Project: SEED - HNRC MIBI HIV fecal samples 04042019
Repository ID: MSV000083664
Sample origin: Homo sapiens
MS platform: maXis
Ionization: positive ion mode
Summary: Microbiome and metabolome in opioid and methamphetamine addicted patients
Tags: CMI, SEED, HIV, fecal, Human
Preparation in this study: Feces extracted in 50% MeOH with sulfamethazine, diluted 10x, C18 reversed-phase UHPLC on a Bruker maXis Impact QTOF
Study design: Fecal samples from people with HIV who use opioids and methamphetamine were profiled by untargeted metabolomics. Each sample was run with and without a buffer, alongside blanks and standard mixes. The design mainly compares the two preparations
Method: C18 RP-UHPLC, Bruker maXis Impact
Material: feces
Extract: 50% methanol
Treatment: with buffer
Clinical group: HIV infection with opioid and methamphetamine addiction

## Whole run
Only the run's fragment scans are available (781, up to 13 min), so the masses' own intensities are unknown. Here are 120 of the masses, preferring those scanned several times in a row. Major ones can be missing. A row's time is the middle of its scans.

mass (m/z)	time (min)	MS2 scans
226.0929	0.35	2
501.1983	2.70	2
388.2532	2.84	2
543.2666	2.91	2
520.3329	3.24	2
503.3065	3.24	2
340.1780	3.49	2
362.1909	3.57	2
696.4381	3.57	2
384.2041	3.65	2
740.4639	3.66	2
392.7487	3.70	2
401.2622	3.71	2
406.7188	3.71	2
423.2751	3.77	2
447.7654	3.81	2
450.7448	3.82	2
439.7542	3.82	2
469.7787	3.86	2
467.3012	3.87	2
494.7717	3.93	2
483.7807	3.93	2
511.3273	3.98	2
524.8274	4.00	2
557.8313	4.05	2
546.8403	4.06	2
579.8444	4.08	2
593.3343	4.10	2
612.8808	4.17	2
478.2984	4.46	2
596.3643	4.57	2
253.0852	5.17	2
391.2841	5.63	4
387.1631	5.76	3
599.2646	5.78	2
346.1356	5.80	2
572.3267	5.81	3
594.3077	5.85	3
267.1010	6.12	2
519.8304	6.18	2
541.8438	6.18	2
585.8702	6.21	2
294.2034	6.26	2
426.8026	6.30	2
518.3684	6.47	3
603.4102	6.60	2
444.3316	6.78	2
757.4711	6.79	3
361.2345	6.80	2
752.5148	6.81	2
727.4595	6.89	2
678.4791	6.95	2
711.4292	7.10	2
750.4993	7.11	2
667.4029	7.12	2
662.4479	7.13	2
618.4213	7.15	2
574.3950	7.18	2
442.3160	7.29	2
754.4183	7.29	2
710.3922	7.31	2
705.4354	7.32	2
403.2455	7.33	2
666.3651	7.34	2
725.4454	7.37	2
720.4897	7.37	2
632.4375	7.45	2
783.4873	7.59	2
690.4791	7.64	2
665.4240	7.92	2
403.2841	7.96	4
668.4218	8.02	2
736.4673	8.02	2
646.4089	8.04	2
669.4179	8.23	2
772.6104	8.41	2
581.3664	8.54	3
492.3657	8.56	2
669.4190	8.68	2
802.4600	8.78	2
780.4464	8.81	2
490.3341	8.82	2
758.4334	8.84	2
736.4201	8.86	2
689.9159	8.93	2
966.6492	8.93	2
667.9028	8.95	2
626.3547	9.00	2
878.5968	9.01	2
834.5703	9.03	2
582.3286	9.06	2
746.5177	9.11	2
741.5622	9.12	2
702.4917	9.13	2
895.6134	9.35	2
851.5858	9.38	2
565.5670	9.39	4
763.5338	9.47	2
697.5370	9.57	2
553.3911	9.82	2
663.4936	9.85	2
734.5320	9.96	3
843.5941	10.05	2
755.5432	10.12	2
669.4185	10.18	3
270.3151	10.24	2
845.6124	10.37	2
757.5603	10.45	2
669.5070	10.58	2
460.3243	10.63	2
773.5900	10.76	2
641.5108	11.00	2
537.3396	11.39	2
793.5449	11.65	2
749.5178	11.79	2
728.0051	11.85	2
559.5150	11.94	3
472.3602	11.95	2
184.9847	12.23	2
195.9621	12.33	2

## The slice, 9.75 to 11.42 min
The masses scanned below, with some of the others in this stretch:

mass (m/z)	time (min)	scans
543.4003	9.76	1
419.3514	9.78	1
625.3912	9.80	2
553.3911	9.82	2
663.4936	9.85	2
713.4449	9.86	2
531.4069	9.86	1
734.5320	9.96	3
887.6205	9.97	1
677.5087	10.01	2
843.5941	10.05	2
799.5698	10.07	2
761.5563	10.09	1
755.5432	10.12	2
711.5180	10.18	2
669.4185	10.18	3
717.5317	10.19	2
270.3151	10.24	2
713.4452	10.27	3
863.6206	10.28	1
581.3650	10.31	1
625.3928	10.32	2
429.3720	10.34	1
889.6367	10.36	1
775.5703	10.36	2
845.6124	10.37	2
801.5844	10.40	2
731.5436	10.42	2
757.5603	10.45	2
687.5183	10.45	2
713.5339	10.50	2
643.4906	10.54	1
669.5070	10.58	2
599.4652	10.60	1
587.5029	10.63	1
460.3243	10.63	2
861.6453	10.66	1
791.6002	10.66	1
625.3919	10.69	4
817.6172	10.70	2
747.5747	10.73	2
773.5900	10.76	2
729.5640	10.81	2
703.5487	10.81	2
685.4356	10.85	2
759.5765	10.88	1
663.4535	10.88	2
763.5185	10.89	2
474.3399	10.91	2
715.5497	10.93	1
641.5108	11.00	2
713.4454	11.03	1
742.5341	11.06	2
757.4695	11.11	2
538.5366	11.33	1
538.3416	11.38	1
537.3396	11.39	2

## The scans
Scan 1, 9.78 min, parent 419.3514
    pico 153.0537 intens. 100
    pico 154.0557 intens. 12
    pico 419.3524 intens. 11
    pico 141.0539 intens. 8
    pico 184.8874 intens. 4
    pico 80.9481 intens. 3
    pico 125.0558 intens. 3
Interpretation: Ion C27H47O3+, likely [M+H]+ of C27H46O3; structure open. Confidence 0.91.
Ranked candidates for C27H46O3 [M+H]+:
CCCCCCCCCCCCCCCCCCCCC1=CC(=O)C=C(OC)C1=O (in silico) 0.08
COc1c(O)cc(O)cc1CCC(C)CCCC(C)CCCC(C)CCC=C(C)C 0.04
something else 0.88
Peak formulas, by exact mass:
141.0539 C7H9O3+
153.0537 C8H9O3+
419.3524 C27H47O3+ precursor

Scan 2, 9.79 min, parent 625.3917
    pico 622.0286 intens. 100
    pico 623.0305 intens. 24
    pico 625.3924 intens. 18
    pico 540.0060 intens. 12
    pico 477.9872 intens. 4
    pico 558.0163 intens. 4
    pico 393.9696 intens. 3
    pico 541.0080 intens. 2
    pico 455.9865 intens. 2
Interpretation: Best ion formula, uncertain: C32H58NaO10+. Another ion of the same compound would help confirm this. Some main peaks are unassigned, so the spectrum may be mixed.

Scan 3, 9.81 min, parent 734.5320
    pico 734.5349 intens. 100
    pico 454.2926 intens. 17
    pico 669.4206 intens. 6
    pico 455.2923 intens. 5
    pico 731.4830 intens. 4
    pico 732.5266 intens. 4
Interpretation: Best ion formula, uncertain: C44H73NNaO6+. This scan alone may not settle the call.

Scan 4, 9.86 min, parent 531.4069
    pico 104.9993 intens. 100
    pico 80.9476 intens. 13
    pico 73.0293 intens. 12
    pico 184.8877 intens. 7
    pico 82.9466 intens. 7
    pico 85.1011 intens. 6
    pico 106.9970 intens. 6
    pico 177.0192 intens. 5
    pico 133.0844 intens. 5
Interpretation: [M+H]+ of C30H58O5S; probably CCCCCCCCCCCCOC(=O)CCSCCC(=O)OCCCCCCC(O)CCCCC or a near isomer. This scan alone may not settle the call. Confidence 0.71.
Peak formulas, by exact mass:
85.1011 C6H13+
104.9993 C3H5O2S+
106.9970 C2H3O5+

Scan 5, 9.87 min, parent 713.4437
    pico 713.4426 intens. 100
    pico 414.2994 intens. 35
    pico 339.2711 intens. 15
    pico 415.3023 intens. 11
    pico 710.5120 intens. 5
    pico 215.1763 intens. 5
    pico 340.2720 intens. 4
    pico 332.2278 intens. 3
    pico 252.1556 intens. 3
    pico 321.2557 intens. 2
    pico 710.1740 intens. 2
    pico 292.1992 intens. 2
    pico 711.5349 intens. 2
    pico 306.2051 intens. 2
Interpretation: Best ion formula, uncertain: C36H66NaO12+. Another ion of the same compound would help confirm this.

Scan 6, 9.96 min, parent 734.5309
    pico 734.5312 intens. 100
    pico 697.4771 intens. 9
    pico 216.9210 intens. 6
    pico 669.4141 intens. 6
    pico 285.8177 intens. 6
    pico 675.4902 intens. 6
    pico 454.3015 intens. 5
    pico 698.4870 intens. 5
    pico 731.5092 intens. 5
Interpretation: Best ion formula, uncertain: C44H73NNaO6+. This scan alone may not settle the call.

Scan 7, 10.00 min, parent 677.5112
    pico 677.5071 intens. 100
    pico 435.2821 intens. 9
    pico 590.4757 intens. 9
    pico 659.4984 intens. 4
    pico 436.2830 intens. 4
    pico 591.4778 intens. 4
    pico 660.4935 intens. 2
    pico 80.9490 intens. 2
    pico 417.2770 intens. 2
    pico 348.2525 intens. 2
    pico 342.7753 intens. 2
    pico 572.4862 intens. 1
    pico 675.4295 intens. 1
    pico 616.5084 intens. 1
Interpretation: Ion formula C42H70NaO5+; adduct and structure open. Another ion of the same compound would help confirm this.

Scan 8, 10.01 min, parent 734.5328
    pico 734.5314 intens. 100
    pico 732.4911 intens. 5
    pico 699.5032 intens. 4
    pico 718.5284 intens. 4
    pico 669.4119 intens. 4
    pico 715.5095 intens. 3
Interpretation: Ion formula C44H73NNaO6+; adduct and structure open. This scan alone may not settle the call.

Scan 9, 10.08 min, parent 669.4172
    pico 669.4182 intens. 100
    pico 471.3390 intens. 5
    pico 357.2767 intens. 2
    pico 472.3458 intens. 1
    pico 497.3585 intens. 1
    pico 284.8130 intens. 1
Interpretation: Best ion formula, uncertain: C34H62NaO11+. Another ion of the same compound would help confirm this.

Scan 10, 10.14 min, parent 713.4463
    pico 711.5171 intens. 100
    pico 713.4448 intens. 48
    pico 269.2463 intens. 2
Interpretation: Best ion formula, uncertain: C36H66NaO12+. Another ion of the same compound would help confirm this.

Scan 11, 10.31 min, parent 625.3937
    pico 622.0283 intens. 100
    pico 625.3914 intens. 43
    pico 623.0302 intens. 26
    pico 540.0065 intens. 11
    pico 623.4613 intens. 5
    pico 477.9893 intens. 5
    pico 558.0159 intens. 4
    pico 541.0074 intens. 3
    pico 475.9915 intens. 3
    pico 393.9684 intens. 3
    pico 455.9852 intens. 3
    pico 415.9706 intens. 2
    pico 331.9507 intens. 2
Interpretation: Best ion formula, uncertain: C32H58NaO10+. Another ion of the same compound would help confirm this. Some main peaks are unassigned, so the spectrum may be mixed.

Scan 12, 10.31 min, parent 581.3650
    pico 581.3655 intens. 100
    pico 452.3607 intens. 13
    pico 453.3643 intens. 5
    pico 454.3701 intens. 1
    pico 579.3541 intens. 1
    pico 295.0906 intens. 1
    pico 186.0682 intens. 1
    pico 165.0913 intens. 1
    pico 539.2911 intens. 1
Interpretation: Best ion formula, uncertain: C32H53O9+. This scan alone may not settle the call.

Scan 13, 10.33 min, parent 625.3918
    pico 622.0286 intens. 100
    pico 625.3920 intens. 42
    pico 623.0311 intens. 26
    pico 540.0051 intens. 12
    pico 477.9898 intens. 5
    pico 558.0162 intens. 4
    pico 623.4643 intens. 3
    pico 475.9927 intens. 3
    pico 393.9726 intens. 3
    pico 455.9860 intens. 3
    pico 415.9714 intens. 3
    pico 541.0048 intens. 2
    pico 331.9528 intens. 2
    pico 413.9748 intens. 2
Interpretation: Best ion formula, uncertain: C32H58NaO10+. Another ion of the same compound would help confirm this. Some main peaks are unassigned, so the spectrum may be mixed.

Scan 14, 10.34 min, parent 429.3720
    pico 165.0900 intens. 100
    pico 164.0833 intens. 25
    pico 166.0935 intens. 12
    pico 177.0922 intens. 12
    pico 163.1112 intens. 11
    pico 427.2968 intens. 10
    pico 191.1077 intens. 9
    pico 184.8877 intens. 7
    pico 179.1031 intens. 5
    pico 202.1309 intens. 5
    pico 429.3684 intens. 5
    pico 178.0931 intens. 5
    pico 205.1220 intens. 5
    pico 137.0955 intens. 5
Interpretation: Ion C29H49O2+, likely [M+H]+ of C29H48O2; structure open. Confidence 0.71. Class: Prenol lipids.
Peak formulas, by exact mass:
137.0955 C9H13O+
163.1112 C11H15O+
164.0833 C10H12O2+•
165.0900 C10H13O2+
205.1220 C13H17O2+
429.3684 C29H49O2+ precursor

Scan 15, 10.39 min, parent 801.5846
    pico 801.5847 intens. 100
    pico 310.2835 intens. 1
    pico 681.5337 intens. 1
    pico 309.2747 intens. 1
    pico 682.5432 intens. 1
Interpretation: Best ion formula, uncertain: C46H82NaO9+. Another ion of the same compound would help confirm this.

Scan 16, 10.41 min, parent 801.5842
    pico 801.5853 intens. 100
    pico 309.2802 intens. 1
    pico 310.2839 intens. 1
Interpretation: Best ion formula, uncertain: C46H82NaO9+. Another ion of the same compound would help confirm this.

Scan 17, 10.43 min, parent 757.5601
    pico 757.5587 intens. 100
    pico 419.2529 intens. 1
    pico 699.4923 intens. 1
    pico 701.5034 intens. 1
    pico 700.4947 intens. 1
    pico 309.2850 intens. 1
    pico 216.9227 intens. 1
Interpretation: Best ion formula, uncertain: C44H78NaO8+. Another ion of the same compound would help confirm this.

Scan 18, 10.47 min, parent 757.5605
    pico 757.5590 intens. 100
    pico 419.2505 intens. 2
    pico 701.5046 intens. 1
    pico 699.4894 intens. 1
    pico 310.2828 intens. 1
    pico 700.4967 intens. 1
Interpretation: Best ion formula, uncertain: C44H78NaO8+. Another ion of the same compound would help confirm this.

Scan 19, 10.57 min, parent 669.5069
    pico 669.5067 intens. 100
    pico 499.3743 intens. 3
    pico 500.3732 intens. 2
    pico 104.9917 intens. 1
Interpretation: Reads as inorganic or metal-containing ion. This scan alone may not settle the call. Confidence 0.78.

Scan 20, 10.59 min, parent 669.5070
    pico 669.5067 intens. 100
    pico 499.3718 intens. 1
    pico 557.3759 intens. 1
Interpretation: Reads as inorganic or metal-containing ion. This scan alone may not settle the call. Confidence 0.78.

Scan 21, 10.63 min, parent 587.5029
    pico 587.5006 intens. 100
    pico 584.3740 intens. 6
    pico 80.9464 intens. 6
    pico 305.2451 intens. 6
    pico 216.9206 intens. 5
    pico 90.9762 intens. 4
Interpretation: Reads as inorganic or metal-containing ion. This scan alone may not settle the call. Confidence 0.76.

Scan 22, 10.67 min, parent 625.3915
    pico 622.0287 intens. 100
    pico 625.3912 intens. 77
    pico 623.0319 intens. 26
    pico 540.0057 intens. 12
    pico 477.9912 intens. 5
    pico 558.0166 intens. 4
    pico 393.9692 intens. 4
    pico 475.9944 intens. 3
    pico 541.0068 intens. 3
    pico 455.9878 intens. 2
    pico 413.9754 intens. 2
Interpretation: Ion formula C32H58NaO10+; adduct and structure open. Another ion of the same compound would help confirm this. Some main peaks are unassigned, so the spectrum may be mixed.

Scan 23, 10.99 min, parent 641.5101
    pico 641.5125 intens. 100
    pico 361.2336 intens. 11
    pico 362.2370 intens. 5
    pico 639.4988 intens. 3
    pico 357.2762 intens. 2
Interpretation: Best ion formula, uncertain: C41H69O5+. This scan alone may not settle the call.

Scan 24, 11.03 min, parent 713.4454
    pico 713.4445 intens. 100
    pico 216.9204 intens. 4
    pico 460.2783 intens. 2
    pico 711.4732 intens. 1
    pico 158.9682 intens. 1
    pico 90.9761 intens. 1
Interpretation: Best ion formula, uncertain: C36H66NaO12+. Another ion of the same compound would help confirm this.

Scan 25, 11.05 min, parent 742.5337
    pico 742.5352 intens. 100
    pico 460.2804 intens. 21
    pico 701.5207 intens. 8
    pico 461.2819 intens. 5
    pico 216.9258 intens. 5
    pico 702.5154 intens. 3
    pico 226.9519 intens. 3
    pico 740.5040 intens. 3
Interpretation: Best ion formula, uncertain: C39H78NNaO8P+. This scan alone may not settle the call.

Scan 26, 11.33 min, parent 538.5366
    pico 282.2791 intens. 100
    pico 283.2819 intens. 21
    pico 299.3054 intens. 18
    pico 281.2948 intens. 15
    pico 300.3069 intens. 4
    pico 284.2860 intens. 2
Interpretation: Best ion formula, uncertain: C34H69N2O2+. The selected precursor is its M+1 isotope peak. Confidence 0.52.

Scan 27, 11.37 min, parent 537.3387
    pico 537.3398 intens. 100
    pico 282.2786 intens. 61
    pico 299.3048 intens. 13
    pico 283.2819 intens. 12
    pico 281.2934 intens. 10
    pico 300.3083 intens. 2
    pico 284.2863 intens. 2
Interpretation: Best ion formula, uncertain: C28H50NaO8+. Another ion of the same compound would help confirm this.

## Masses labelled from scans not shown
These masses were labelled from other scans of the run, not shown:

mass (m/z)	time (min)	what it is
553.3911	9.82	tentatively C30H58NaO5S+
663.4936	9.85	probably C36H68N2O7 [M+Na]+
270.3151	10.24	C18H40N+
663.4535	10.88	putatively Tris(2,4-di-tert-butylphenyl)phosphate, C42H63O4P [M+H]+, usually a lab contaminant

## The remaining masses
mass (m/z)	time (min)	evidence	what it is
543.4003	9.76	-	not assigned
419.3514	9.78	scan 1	probably C27H46O3 [M+H]+
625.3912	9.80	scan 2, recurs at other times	tentatively C32H58NaO10+ (the spectrum may be mixed) (perhaps background, or a peak's tail)
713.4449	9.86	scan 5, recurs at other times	tentatively C36H66NaO12+ (perhaps background, or a peak's tail)
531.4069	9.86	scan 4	likely CCCCCCCCCCCCOC(=O)CCSCCC(=O)OCCCCCCC(O)CCCCC or an isomer, C30H58O5S [M+H]+, usually a lab contaminant
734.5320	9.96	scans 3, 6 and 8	tentatively C44H73NNaO6+
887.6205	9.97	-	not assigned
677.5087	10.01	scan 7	probably C42H70NaO5+
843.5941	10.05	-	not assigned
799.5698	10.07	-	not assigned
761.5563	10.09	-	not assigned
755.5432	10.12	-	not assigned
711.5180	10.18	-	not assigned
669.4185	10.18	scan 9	tentatively C34H62NaO11+
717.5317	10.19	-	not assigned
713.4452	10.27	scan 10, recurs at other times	tentatively C36H66NaO12+ (perhaps background, or a peak's tail)
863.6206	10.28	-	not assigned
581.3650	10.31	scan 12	tentatively C32H53O9+
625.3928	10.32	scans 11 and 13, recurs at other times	tentatively C32H58NaO10+ (the spectrum may be mixed) (perhaps background, or a peak's tail)
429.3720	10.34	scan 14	probably C29H48O2 [M+H]+
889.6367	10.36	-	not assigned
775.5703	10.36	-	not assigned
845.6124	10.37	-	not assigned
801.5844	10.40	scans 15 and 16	tentatively C46H82NaO9+
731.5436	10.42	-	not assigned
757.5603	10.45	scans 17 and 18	tentatively C44H78NaO8+
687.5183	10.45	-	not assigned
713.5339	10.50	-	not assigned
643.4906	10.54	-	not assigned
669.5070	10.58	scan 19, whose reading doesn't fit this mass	not assigned
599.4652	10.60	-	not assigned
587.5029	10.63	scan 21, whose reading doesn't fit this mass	not assigned
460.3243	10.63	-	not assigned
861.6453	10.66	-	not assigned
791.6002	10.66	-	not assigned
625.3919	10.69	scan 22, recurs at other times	probably C32H58NaO10+ (the spectrum may be mixed) (perhaps background, or a peak's tail)
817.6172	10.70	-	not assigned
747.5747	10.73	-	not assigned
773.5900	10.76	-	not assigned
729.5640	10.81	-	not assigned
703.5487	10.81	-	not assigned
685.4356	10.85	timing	probably [M+Na]+ of the molecule that gives 663.4535 (putatively Tris(2,4-di-tert-butylphenyl)phosphate), usually a lab contaminant
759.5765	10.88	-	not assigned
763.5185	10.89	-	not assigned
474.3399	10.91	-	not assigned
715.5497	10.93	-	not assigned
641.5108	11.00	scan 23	tentatively C41H69O5+
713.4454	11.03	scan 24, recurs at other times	tentatively C36H66NaO12+ (perhaps background, or a peak's tail)
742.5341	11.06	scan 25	tentatively C39H78NNaO8P+
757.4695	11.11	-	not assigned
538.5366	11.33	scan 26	perhaps an isotope peak of C34H69N2O2+
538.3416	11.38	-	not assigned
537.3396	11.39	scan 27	tentatively C28H50NaO8+

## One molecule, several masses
- At 10.88 min, 2 masses probably come from one molecule, putatively Tris(2,4-di-tert-butylphenyl)phosphate (C42H63O4P), usually a lab contaminant: 663.4535 [M+H]+ and 685.4356 [M+Na]+.